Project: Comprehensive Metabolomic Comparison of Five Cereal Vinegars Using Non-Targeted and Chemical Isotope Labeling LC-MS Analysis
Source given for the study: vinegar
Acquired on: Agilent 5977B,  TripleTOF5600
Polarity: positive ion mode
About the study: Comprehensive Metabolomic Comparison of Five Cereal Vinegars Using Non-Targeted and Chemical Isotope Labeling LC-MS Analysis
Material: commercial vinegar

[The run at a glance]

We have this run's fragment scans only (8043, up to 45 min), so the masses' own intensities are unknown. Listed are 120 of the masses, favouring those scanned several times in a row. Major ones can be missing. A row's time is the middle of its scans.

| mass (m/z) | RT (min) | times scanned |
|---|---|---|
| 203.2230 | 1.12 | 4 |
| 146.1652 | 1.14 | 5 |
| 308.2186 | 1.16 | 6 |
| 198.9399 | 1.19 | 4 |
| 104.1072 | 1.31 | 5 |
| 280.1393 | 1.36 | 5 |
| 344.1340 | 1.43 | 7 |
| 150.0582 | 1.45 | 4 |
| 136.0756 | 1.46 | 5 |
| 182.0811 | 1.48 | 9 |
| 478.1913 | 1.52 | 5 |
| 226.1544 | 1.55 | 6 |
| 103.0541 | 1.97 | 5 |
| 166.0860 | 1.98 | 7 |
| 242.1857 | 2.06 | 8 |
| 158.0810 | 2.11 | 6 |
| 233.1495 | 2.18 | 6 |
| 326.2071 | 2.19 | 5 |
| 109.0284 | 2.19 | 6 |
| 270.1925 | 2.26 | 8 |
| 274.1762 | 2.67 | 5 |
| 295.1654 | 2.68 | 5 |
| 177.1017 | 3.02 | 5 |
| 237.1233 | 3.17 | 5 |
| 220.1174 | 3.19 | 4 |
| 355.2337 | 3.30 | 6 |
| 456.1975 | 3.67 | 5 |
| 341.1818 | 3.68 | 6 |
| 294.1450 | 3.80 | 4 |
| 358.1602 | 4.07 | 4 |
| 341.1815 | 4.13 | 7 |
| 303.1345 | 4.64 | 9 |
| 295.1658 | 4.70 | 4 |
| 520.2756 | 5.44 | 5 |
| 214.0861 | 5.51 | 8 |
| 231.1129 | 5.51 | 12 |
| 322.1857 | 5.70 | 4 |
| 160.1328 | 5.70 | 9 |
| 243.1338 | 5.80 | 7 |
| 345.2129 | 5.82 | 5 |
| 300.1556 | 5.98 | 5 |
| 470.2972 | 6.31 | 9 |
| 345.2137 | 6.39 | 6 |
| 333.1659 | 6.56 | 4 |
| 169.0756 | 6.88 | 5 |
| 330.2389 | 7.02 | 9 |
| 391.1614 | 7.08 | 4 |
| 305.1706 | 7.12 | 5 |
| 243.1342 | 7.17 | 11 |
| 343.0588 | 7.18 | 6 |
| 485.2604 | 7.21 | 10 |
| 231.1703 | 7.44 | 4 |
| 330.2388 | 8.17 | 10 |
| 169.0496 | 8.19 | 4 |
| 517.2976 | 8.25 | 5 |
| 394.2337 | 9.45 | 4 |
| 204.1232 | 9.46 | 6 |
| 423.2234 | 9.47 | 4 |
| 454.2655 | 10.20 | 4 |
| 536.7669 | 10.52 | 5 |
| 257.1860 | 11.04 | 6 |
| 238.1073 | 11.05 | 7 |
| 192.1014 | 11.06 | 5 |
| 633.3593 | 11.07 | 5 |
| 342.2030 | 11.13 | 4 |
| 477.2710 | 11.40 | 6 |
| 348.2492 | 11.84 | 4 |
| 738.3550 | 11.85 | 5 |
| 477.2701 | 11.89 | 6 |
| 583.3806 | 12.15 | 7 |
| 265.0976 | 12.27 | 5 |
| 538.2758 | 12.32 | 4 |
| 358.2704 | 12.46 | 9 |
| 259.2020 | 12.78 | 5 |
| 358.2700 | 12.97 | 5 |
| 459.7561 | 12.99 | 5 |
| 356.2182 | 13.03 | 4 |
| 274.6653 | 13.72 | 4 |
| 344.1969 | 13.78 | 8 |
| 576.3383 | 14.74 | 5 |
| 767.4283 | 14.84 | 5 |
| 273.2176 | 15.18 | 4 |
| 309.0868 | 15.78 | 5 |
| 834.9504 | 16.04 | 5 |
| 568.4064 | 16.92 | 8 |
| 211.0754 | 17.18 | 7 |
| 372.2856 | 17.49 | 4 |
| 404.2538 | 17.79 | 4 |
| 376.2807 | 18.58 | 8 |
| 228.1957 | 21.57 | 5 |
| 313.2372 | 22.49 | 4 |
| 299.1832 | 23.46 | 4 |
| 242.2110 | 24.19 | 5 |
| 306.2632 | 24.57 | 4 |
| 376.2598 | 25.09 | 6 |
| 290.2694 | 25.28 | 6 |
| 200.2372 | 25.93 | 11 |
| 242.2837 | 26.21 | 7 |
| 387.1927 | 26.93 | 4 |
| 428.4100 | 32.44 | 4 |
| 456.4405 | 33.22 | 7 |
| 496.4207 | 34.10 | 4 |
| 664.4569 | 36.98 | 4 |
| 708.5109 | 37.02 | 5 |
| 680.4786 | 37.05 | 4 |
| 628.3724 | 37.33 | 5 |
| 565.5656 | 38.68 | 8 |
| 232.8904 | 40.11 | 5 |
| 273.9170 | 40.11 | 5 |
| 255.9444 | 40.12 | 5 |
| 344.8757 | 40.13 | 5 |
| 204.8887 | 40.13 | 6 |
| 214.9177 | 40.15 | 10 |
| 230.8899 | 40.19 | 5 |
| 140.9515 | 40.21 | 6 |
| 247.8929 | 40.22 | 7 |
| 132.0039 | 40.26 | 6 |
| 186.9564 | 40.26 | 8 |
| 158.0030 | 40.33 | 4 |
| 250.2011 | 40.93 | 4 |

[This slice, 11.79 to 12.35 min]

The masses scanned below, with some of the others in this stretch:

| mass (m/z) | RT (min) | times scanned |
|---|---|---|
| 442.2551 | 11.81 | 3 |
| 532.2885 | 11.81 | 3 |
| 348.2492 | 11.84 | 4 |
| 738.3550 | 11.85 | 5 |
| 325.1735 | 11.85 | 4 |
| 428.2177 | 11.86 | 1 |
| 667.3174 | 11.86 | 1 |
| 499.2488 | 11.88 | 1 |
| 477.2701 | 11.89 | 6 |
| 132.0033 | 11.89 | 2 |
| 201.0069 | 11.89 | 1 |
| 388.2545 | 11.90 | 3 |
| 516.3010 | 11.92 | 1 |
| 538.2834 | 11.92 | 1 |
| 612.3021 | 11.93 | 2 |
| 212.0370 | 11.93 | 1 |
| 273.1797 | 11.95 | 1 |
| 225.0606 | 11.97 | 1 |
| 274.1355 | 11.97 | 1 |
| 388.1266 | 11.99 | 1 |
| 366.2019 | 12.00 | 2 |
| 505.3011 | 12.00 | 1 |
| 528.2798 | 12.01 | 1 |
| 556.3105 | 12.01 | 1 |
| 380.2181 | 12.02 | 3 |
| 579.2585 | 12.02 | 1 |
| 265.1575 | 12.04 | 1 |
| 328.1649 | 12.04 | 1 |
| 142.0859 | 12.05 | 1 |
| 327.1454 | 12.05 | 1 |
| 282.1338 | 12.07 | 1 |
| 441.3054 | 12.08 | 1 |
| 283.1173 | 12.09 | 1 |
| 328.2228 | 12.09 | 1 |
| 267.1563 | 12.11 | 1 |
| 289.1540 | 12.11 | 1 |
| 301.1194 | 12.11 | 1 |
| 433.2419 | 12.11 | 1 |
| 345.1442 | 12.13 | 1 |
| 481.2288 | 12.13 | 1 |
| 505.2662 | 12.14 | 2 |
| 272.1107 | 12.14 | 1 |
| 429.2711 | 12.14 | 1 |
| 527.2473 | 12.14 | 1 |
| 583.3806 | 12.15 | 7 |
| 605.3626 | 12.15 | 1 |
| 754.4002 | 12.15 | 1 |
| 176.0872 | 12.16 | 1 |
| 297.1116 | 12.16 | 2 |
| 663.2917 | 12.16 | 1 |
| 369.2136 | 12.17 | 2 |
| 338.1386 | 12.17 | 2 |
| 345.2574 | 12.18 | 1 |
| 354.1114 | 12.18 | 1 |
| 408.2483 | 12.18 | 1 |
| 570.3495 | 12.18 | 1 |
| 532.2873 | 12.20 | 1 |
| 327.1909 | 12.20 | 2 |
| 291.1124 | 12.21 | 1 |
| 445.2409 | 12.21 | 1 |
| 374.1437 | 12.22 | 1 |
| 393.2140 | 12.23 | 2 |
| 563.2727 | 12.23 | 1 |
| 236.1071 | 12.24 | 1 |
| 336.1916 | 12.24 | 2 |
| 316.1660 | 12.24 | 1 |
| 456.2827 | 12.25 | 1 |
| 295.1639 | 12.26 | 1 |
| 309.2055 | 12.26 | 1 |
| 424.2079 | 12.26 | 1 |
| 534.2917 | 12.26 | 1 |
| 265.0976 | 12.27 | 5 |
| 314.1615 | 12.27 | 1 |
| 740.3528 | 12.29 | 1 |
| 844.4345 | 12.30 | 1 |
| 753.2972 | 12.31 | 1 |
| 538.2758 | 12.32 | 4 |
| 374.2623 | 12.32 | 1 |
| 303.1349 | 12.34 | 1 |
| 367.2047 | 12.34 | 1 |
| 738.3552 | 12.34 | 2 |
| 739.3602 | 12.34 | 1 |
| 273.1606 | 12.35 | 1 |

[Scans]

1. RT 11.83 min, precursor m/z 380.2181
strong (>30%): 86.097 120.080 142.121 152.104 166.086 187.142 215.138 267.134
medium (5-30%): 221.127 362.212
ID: C19H30N3O5+; most likely C19H29N3O5 as [M+H]+. No structure assigned. Estimated probability 0.90. Class: Polypeptides. A better scan would help confirm this.
Structure candidates for C19H29N3O5 [M+H]+, most likely first:
- Thr-Phe-Leu, CC(C)CC(NC(=O)C(Cc1ccccc1)NC(=O)C(N)C(C)O)C(=O)O, p=0.18
- Thr-Phe-Ile, CCC(C)C(NC(=O)C(Cc1ccccc1)NC(=O)C(N)C(C)O)C(=O)O, p=0.07
- not listed, p=0.75
Assigned peaks:
- 267.134 = C13H19N2O4+ (C6H11NO lost)
- 166.086 = C9H12NO2+
- 152.104 = C4H14N3O3+
- 120.080 = C8H10N+
- 86.097 = C5H12N+

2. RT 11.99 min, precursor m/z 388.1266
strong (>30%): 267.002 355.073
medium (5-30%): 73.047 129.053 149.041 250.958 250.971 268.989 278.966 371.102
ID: Likely siloxane background ion. Estimated probability 0.95.

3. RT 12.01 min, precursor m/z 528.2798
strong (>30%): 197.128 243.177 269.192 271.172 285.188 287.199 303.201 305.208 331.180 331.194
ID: Tentative composition C26H42NO10+. A better scan would help confirm this.

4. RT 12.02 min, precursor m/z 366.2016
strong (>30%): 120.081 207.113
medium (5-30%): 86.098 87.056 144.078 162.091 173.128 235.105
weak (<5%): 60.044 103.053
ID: C18H28N3O5+; most likely C18H27N3O5 as [M+H]+. No structure assigned. Estimated probability 0.99.
Structure candidates for C18H27N3O5 [M+H]+, most likely first:
- Ser-Phe-Leu, CC(C)CC(NC(=O)C(Cc1ccccc1)NC(=O)C(N)CO)C(=O)O, p=0.20
- Ser-Phe-Ile, CCC(C)C(NC(=O)C(Cc1ccccc1)NC(=O)C(N)CO)C(=O)O, p=0.14
- not listed, p=0.66
Assigned peaks:
- 207.113 = C11H15N2O2+ (C7H13NO3 lost)
- 162.091 = C10H12NO+
- 120.081 = C8H10N+
- 87.056 = C3H7N2O+
- 60.044 = C2H6NO+

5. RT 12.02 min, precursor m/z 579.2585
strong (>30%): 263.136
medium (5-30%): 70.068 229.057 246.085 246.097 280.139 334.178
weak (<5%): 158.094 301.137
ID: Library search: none. Ranked ion formulas (unconfirmed): C21H43N2O16+ 0.11.

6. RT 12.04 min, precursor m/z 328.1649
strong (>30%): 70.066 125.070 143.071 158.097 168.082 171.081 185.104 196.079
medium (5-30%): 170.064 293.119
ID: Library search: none. No confident formula. Fragments with one fitting formula: 158.097 C11H12N+, 143.071 C7H11O3+.

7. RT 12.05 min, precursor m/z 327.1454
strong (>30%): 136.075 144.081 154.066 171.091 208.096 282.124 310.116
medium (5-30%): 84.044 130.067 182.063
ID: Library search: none. No confident formula. Mass differences fit CH3NO to 282.124. Fragments with one fitting formula: 144.081 C10H10N+, 84.044 C4H6NO+.

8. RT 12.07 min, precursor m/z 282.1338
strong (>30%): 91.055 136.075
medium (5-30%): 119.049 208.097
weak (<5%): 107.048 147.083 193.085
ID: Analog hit: a known compound | CCOC(=O)C(Cc1ccc(O)cc1)NC(C)=O | [M+H]+ | delta +30.0106 | +CH2O. 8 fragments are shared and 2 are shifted. Likely C14H19NO5, observed as [M+H]+.
Assigned peaks:
- 208.097 = C11H14NO3+ (C3H6O2 lost)
- 136.075 = C8H10NO+ (C6H10O4 lost)
- 119.049 = C8H7O+ (C6H13NO4 lost)
- 91.055 = C7H7+ (C7H13NO5 lost)

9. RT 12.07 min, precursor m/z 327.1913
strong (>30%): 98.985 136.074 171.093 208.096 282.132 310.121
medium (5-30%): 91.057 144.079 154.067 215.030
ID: Tentative composition C16H27N2O5+. This spectrum alone may not be enough to confirm it.

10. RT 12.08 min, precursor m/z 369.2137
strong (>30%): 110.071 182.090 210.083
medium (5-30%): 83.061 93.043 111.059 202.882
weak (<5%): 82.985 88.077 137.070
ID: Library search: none. No confident formula. Fragments with one fitting formula: 110.071 C5H8N3+, 83.061 C4H7N2+.

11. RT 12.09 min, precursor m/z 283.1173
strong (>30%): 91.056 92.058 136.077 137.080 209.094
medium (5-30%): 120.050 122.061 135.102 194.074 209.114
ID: Tentative composition C14H19O6+. This ion alone may not settle the call.

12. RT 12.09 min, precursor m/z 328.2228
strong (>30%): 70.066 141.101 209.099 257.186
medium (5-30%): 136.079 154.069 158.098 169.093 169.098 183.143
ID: C16H30N3O4+; most likely C16H29N3O4 as [M+H]+. No structure assigned. Estimated probability 0.81.
Structure candidates for C16H29N3O4 [M+H]+, most likely first:
- CCOC(=O)C(NC(=O)C1CCCN1C(=O)C(C)N)C(C)CC (in silico), p=0.10
- CCC(C)C(NC(=O)C1CCCN1C(=O)C(N)C(C)C)C(=O)O, p=0.04
- not listed, p=0.86
Assigned peaks:
- 257.186 = C13H25N2O3+ (C3H5NO lost)
- 169.098 = C8H13N2O2+ (C8H17NO2 lost)
- 70.066 = C4H8N+

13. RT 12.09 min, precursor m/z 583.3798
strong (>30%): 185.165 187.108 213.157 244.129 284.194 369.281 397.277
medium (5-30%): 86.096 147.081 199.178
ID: Tentative composition C28H51N6O7+. Estimated probability 0.73.
Structure candidates for C28H50N6O7 [M+H]+, most likely first:
- CC(C)CC(NC(=O)C(N)C(C)C)C(=O)NC(C)C(=O)NC(C)C(=O)NC(CC(C)C)C(=O)N1CCCC1C(=O)O, p=0.10
- CC(C)CC(N)C(=O)NC(CC(C)C)C(=O)NC(CC(C)C)C(=O)N1CCCC1C(=O)NC(CCC(N)=O)C(=O)O, p=0.05
- CCC(C)C(NC(=O)C(N)CC(C)C)C(=O)NC(C(=O)N1CCCC1C(=O)NC(CCC(N)=O)C(=O)O)C(C)CC (in silico), p=0.04
- CCC(C)C(N)C(=O)NC(C(=O)NC(C(=O)N1CCCC1C(=O)NC(CCC(N)=O)C(=O)O)C(C)CC)C(C)CC (in silico), p=0.03
- CCC(C)C(N)C(=O)NC(C(=O)NC(C(=O)NC(CCC(N)=O)C(=O)N1CCCC1C(=O)O)C(C)CC)C(C)CC (in silico), p=0.03
- not listed, p=0.75
Assigned peaks:
- 397.277 = C15H37N6O6+ (C13H14O lost)
- 284.194 = C9H26N5O5+
- 244.129 = C10H18N3O4+
- 187.108 = C8H15N2O3+
- 185.165 = C10H21N2O+
- 147.081 = C10H11O+
- 86.096 = C5H12N+

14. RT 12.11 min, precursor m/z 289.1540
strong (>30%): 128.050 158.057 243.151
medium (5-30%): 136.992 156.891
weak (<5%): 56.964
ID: Tentative composition C16H21N2O3+.

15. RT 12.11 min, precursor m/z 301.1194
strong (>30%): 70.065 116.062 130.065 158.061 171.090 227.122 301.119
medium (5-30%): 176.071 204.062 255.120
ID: C16H17N2O4+; most likely C16H16N2O4 as [M+H]+. No structure assigned. Estimated probability 0.93.
Assigned peaks:
- 301.119 = precursor
- 176.071 = C10H10NO2+ (C6H7NO2 lost)
- 158.061 = C10H8NO+ (C6H9NO3 lost)
- 130.065 = C9H8N+ (C7H9NO4 lost)
- 116.062 = C9H8+•
- 70.065 = C4H8N+

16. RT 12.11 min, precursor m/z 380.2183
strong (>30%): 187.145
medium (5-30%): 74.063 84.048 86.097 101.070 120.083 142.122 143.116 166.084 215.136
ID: C19H30N3O5+; most likely C19H29N3O5 as [M+H]+. No structure assigned. Estimated probability 0.89. Class: Polypeptides. A better scan would help confirm this.
Structure candidates for C19H29N3O5 [M+H]+, most likely first:
- Thr-Phe-Leu, CC(C)CC(NC(=O)C(Cc1ccccc1)NC(=O)C(N)C(C)O)C(=O)O, p=0.18
- Thr-Phe-Ile, CCC(C)C(NC(=O)C(Cc1ccccc1)NC(=O)C(N)C(C)O)C(=O)O, p=0.07
- not listed, p=0.75
Assigned peaks:
- 187.145 = C9H19N2O2+ (C10H11NO3 lost)
- 142.122 = C8H16NO+
- 86.097 = C5H12N+

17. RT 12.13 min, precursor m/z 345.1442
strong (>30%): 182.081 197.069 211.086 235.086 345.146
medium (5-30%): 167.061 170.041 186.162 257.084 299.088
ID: Tentative composition C18H21N2O5+. This spectrum alone may not be enough to confirm it. Estimated probability 0.59.
Structure candidates for C18H20N2O5 [M+H]+, most likely first:
- Tyr-Tyr, NC(Cc1ccc(O)cc1)C(=O)NC(Cc1ccc(O)cc1)C(=O)O, p=0.46
- not listed, p=0.54
Assigned peaks:
- 345.146 = precursor
- 257.084 = C18H11NO+•
- 235.086 = C15H11N2O+
- 211.086 = C13H11N2O+ (C5H10O4 lost)
- 197.069 = C9H11NO4+•
- 182.081 = C9H12NO3+ (C9H9NO2 lost)
- 167.061 = C11H7N2+ (C7H14O5 lost)

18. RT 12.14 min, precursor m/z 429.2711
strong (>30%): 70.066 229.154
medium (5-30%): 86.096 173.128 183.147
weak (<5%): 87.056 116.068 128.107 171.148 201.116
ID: C20H37N4O6+; most likely C20H36N4O6 as [M+H]+. No structure assigned. Estimated probability 0.96.
Structure candidates for C20H36N4O6 [M+H]+, most likely first:
- CCC(C)C(NC(=O)C1CCCN1C(=O)C(NC(=O)C(N)C(C)O)C(C)C)C(=O)O (in silico), p=0.09
- CC(C)CC(NC(=O)C1CCCN1C(=O)C(NC(=O)C(N)C(C)O)C(C)C)C(=O)O (in silico), p=0.03
- not listed, p=0.88
Assigned peaks:
- 229.154 = C11H21N2O3+
- 173.128 = C8H17N2O2+
- 86.096 = C5H12N+
- 70.066 = C4H8N+

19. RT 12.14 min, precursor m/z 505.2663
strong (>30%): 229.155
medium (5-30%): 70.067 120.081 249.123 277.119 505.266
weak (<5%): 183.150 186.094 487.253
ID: C25H37N4O7+; most likely C25H36N4O7 as [M+H]+. No structure assigned. Estimated probability 0.99.
Assigned peaks:
- 505.266 = precursor
- 277.119 = C14H17N2O4+
- 249.123 = C13H17N2O3+
- 229.155 = C11H21N2O3+
- 120.081 = C8H10N+

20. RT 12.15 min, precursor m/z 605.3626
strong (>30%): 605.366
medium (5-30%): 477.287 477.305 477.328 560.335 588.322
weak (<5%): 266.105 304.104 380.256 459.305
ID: C28H50N6NaO7+; most likely C28H50N6O7 as [M+Na]+. No structure assigned. This ion alone may not settle the call. Estimated probability 0.93.
Assigned peaks:
- 605.366 = precursor
- 304.104 = C13H14N5O4+
- 266.105 = C14H12N5O+

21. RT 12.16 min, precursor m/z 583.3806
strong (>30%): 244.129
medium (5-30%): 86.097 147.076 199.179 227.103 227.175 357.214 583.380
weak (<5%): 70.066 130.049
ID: Appears at about the same time as scan 20, and the two masses fit one molecule, C28H50N6O7, as [M+Na]+ there and [M+H]+ here. The ion is then C28H51N6O7+.
Structure candidates for C28H50N6O7 [M+H]+, most likely first:
- CCC(C)C(N)C(=O)NC(C(=O)NC(C(=O)N1CCCC1C(=O)NC(CCC(N)=O)C(=O)O)C(C)CC)C(C)CC (in silico), p=0.04
- CCC(C)C(NC(=O)C(N)CC(C)C)C(=O)NC(C(=O)N1CCCC1C(=O)NC(CCC(N)=O)C(=O)O)C(C)CC (in silico), p=0.03
- CC(C)CC(N)C(=O)NC(CC(C)C)C(=O)NC(CC(C)C)C(=O)N1CCCC1C(=O)NC(CCC(N)=O)C(=O)O, p=0.03
- not listed, p=0.90
Assigned peaks:
- 583.380 = precursor
- 357.214 = C16H29N4O5+
- 244.129 = C10H18N3O4+
- 227.175 = C12H23N2O2+
- 227.103 = C10H15N2O4+
- 147.076 = C5H11N2O3+
- 130.049 = C5H8NO3+
- 86.097 = C5H12N+
- 70.066 = C4H8N+

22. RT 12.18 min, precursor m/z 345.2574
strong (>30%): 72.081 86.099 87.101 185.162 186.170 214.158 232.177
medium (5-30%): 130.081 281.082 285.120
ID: Tentative composition C17H34N3O4+. What was isolated is the M+1 isotope of that ion.

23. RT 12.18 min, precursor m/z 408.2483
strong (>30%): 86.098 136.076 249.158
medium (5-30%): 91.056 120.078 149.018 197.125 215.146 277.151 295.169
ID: C21H34N3O5+; most likely C21H33N3O5 as [M+H]+. No structure assigned. A better scan would help confirm this. Estimated probability 0.72.
Structure candidates for C21H33N3O5 [M+H]+, most likely first:
- Tyr-Leu-Leu, CC(C)CC(NC(=O)C(CC(C)C)NC(=O)C(N)Cc1ccc(O)cc1)C(=O)O, p=0.12
- Neurotensin 11-13, CCC(C)C(NC(=O)C(N)Cc1ccc(O)cc1)C(=O)NC(CC(C)C)C(=O)O, p=0.05
- Leu-Tyr-Leu, CC(C)CC(N)C(=O)NC(Cc1ccc(O)cc1)C(=O)NC(CC(C)C)C(=O)O, p=0.05
- Ile-Tyr-Ile, CCC(C)C(N)C(=O)NC(Cc1ccc(O)cc1)C(=O)NC(C(=O)O)C(C)CC, p=0.05
- Ile-Tyr-Leu, CCC(C)C(N)C(=O)NC(Cc1ccc(O)cc1)C(=O)NC(CC(C)C)C(=O)O, p=0.05
- not listed, p=0.68
Assigned peaks:
- 295.169 = C20H23O2+
- 136.076 = C8H10NO+

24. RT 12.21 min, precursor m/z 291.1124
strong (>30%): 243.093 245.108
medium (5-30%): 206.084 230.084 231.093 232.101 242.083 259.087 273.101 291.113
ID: C18H15N2O2+; most likely C18H14N2O2 as [M+H]+. No structure assigned. Estimated probability 0.94.
Assigned peaks:
- 291.113 = precursor
- 259.087 = C17H11N2O+ (CH4O lost)
- 245.108 = C17H13N2+ (CH2O2 lost)
- 243.093 = C17H11N2+ (CH4O2 lost)
- 242.083 = C17H10N2+•
- 232.101 = C16H12N2+•
- 231.093 = C16H11N2+ (C2H4O2 lost)
- 230.084 = C16H10N2+•
- 206.084 = C14H10N2+•

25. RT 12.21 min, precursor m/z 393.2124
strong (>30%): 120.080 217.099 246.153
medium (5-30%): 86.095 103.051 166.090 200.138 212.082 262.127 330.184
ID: Tentative composition C19H29N4O5+.

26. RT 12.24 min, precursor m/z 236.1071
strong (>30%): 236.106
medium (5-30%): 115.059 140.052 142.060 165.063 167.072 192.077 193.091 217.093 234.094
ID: Tentative composition C16H14NO+. A better scan would help confirm this.

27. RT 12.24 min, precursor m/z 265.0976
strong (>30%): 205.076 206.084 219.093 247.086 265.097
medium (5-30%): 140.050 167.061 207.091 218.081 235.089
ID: [M+H]+ of C16H12N2O2, probably Perlolyrine, OCc1ccc(-c2nccc3c2[nH]c2ccccc23)o1. Estimated probability 0.77.
Structure candidates for C16H12N2O2 [M+H]+, most likely first:
- Perlolyrine, OCc1ccc(-c2nccc3c2[nH]c2ccccc23)o1, p=0.77
- [2-(9H-pyrido[3,4-b]indol-1-yl)furan-3-yl]methanol, OCc1ccoc1-c1nccc2c1[nH]c1ccccc12, p=0.03
- not listed, p=0.20
Assigned peaks:
- 265.097 = precursor
- 247.086 = C16H11N2O+ (H2O lost)
- 219.093 = C15H11N2+ (CH2O2 lost)
- 207.091 = C14H11N2+ (C2H2O2 lost)
- 206.084 = C14H10N2+•
- 205.076 = C14H9N2+ (C2H4O2 lost)
- 167.061 = C11H7N2+ (C5H6O2 lost)
- 140.050 = C10H6N+ (C6H7NO2 lost)

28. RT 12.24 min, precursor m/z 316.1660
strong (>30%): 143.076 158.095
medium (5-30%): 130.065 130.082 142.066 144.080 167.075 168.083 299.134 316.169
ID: Tentative composition C17H22N3O3+. A better scan would help confirm this.

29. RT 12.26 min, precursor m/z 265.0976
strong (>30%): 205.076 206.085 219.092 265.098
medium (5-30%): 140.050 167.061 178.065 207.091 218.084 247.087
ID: [M+H]+ of C16H12N2O2, probably Perlolyrine, OCc1ccc(-c2nccc3c2[nH]c2ccccc23)o1. Estimated probability 0.77.
Structure candidates for C16H12N2O2 [M+H]+, most likely first:
- Perlolyrine, OCc1ccc(-c2nccc3c2[nH]c2ccccc23)o1, p=0.77
- [2-(9H-pyrido[3,4-b]indol-1-yl)furan-3-yl]methanol, OCc1ccoc1-c1nccc2c1[nH]c1ccccc12, p=0.03
- not listed, p=0.20
Assigned peaks:
- 265.098 = precursor
- 247.087 = C16H11N2O+ (H2O lost)
- 219.092 = C15H11N2+ (CH2O2 lost)
- 218.084 = C15H10N2+•
- 207.091 = C14H11N2+ (C2H2O2 lost)
- 206.085 = C14H10N2+•
- 205.076 = C14H9N2+ (C2H4O2 lost)
- 178.065 = C13H8N+ (C3H5NO2 lost)
- 167.061 = C11H7N2+ (C5H6O2 lost)
- 140.050 = C10H6N+ (C6H7NO2 lost)

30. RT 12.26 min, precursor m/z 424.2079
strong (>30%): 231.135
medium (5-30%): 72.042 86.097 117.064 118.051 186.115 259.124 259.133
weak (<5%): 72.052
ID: C20H30N3O7+; most likely C20H29N3O7 as [M+H]+. No structure assigned. Estimated probability 0.98. Class: Polypeptides.
Assigned peaks:
- 259.133 = C16H19O3+ (C4H11N3O4 lost)
- 259.124 = C18H15N2+
- 231.135 = C10H19N2O4+ (C10H11NO3 lost)
- 186.115 = C12H14N2+•
- 118.051 = C4H8NO3+
- 86.097 = C5H12N+

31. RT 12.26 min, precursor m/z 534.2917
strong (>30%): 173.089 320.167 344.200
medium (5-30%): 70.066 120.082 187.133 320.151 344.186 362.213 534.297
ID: Ion formula C26H40N5O7+; adduct and structure open. A better scan would help confirm this.

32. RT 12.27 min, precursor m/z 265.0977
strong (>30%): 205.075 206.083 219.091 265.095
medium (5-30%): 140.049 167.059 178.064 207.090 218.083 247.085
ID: Ion formula C16H13N2O2+; adduct and structure open. A better scan would help confirm this.

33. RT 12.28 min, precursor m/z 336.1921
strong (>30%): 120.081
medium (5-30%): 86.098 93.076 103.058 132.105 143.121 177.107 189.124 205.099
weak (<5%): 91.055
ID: C17H26N3O4+; most likely C17H25N3O4 as [M+H]+. No structure assigned. A better scan would help confirm this. Estimated probability 0.93.
Structure candidates for C17H25N3O4 [M+H]+, most likely first:
- Gly-Phe-Leu, CC(C)CC(NC(=O)C(Cc1ccccc1)NC(=O)CN)C(=O)O, p=0.18
- Gly-Phe-Ile, CCC(C)C(NC(=O)C(Cc1ccccc1)NC(=O)CN)C(=O)O, p=0.06
- Phe-Gly-Leu, CC(C)CC(NC(=O)CNC(=O)C(N)Cc1ccccc1)C(=O)O, p=0.03
- not listed, p=0.73
Assigned peaks:
- 189.124 = C8H17N2O3+ (C9H9NO lost)
- 120.081 = C8H10N+

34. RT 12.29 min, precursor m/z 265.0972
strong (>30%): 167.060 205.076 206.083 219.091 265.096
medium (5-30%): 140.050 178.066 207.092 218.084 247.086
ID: [M+H]+ of C16H12N2O2, probably Perlolyrine, OCc1ccc(-c2nccc3c2[nH]c2ccccc23)o1. Estimated probability 0.77.
Structure candidates for C16H12N2O2 [M+H]+, most likely first:
- Perlolyrine, OCc1ccc(-c2nccc3c2[nH]c2ccccc23)o1, p=0.77
- [2-(9H-pyrido[3,4-b]indol-1-yl)furan-3-yl]methanol, OCc1ccoc1-c1nccc2c1[nH]c1ccccc12, p=0.03
- not listed, p=0.20
Assigned peaks:
- 265.096 = precursor
- 247.086 = C16H11N2O+ (H2O lost)
- 219.091 = C15H11N2+ (CH2O2 lost)
- 218.084 = C15H10N2+•
- 207.092 = C14H11N2+ (C2H2O2 lost)
- 206.083 = C14H10N2+•
- 205.076 = C14H9N2+ (C2H4O2 lost)
- 178.066 = C13H8N+ (C3H5NO2 lost)
- 167.060 = C11H7N2+ (C5H6O2 lost)
- 140.050 = C10H6N+ (C6H7NO2 lost)

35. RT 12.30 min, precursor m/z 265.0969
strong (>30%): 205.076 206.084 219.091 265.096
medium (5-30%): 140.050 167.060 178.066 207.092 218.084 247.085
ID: [M+H]+ of C16H12N2O2, probably Perlolyrine, OCc1ccc(-c2nccc3c2[nH]c2ccccc23)o1. Estimated probability 0.77.
Structure candidates for C16H12N2O2 [M+H]+, most likely first:
- Perlolyrine, OCc1ccc(-c2nccc3c2[nH]c2ccccc23)o1, p=0.77
- [2-(9H-pyrido[3,4-b]indol-1-yl)furan-3-yl]methanol, OCc1ccoc1-c1nccc2c1[nH]c1ccccc12, p=0.03
- not listed, p=0.20
Assigned peaks:
- 265.096 = precursor
- 219.091 = C15H11N2+ (CH2O2 lost)
- 218.084 = C15H10N2+•
- 207.092 = C14H11N2+ (C2H2O2 lost)
- 206.084 = C14H10N2+•
- 205.076 = C14H9N2+ (C2H4O2 lost)
- 178.066 = C13H8N+ (C3H5NO2 lost)
- 167.060 = C11H7N2+ (C5H6O2 lost)
- 140.050 = C10H6N+ (C6H7NO2 lost)

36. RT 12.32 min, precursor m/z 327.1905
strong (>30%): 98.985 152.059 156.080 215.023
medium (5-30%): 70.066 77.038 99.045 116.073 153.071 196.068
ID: Ion formula C16H27N2O5+; adduct and structure open. A better scan would help confirm this.

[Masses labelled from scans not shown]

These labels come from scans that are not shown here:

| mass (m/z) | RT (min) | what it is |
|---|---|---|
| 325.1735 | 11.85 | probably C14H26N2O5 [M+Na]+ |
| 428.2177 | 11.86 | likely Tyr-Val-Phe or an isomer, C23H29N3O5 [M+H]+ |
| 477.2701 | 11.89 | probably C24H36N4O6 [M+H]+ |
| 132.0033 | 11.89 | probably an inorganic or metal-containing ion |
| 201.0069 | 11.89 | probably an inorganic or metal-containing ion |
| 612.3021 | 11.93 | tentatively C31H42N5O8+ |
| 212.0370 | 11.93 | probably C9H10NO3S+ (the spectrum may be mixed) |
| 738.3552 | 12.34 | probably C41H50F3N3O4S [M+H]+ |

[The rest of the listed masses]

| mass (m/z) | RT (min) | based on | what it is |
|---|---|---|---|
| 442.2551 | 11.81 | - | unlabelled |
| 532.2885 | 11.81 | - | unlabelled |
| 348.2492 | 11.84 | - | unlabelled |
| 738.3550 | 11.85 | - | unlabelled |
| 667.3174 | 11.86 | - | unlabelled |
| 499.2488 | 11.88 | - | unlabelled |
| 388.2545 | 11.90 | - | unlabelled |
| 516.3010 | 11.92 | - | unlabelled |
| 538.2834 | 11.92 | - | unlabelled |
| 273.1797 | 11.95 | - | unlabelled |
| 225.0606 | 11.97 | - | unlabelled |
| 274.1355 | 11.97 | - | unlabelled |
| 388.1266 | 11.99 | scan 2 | probably a siloxane background ion |
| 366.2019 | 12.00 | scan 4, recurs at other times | probably C18H27N3O5 [M+H]+ (perhaps background, or a peak's tail) |
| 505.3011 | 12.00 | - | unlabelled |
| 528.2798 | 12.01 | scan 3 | tentatively C26H42NO10+ |
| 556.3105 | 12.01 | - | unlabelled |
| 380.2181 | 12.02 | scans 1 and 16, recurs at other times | probably C19H29N3O5 [M+H]+ (perhaps background, or a peak's tail) |
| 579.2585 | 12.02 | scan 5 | unlabelled |
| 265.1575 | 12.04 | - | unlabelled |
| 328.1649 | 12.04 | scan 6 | unlabelled |
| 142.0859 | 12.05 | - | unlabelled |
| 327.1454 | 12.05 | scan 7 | unlabelled |
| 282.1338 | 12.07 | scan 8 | probably C14H19NO5 [M+H]+ |
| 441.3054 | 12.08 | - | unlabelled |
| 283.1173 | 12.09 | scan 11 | tentatively C14H19O6+ |
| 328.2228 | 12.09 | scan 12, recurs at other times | probably C16H29N3O4 [M+H]+ (perhaps background, or a peak's tail) |
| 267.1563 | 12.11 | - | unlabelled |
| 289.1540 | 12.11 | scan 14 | tentatively C16H21N2O3+ |
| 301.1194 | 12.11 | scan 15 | probably C16H16N2O4 [M+H]+ |
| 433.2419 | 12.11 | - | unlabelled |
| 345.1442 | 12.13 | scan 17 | tentatively C18H21N2O5+ |
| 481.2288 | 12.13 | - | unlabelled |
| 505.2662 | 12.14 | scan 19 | probably C25H36N4O7 [M+H]+ |
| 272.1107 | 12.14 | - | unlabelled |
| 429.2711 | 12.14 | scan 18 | probably C20H36N4O6 [M+H]+ |
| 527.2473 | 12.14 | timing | probably [M+Na]+ of the molecule that gives 505.2662 (C25H36N4O7) |
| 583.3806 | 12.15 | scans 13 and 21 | probably C28H50N6O7 [M+H]+ |
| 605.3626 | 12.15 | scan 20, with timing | probably [M+Na]+ of the molecule that gives 583.3806 (C28H50N6O7) |
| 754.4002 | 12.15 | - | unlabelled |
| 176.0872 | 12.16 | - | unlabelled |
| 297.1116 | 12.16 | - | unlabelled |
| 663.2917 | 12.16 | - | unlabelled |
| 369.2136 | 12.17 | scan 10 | unlabelled |
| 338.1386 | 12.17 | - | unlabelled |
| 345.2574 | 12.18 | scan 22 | perhaps an isotope peak of C17H34N3O4+ |
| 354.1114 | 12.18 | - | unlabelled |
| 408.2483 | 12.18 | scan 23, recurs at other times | probably C21H33N3O5 [M+H]+ (perhaps background, or a peak's tail) |
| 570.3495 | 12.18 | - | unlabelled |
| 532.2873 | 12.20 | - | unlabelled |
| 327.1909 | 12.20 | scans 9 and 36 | tentatively C16H27N2O5+ |
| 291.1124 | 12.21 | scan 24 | probably C18H14N2O2 [M+H]+ |
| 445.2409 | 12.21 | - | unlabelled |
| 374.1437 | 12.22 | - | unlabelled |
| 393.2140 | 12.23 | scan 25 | tentatively C19H29N4O5+ |
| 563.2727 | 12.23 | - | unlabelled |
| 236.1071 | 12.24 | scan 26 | tentatively C16H14NO+ |
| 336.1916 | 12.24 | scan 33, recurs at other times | probably C17H25N3O4 [M+H]+ (perhaps background, or a peak's tail) |
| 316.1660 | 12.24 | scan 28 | tentatively C17H22N3O3+ |
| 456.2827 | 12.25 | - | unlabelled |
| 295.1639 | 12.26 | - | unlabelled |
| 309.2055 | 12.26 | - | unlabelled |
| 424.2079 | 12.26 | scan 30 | probably C20H29N3O7 [M+H]+ |
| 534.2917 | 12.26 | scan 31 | probably C26H40N5O7+ |
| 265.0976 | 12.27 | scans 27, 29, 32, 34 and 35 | likely Perlolyrine, C16H12N2O2 [M+H]+ |
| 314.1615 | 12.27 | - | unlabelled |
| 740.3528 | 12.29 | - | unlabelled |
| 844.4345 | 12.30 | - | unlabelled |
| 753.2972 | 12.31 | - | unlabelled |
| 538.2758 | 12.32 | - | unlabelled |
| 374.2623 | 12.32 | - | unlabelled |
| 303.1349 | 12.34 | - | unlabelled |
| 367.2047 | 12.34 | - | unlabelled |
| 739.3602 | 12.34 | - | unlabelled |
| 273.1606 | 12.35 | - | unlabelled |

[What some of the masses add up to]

- At 12.14 min, 2 masses probably come from one molecule, C25H36N4O7: 505.2662 [M+H]+ and 527.2473 [M+Na]+.
- At 12.15 min, 2 masses probably come from one molecule, C28H50N6O7: 583.3806 [M+H]+ and 605.3626 [M+Na]+.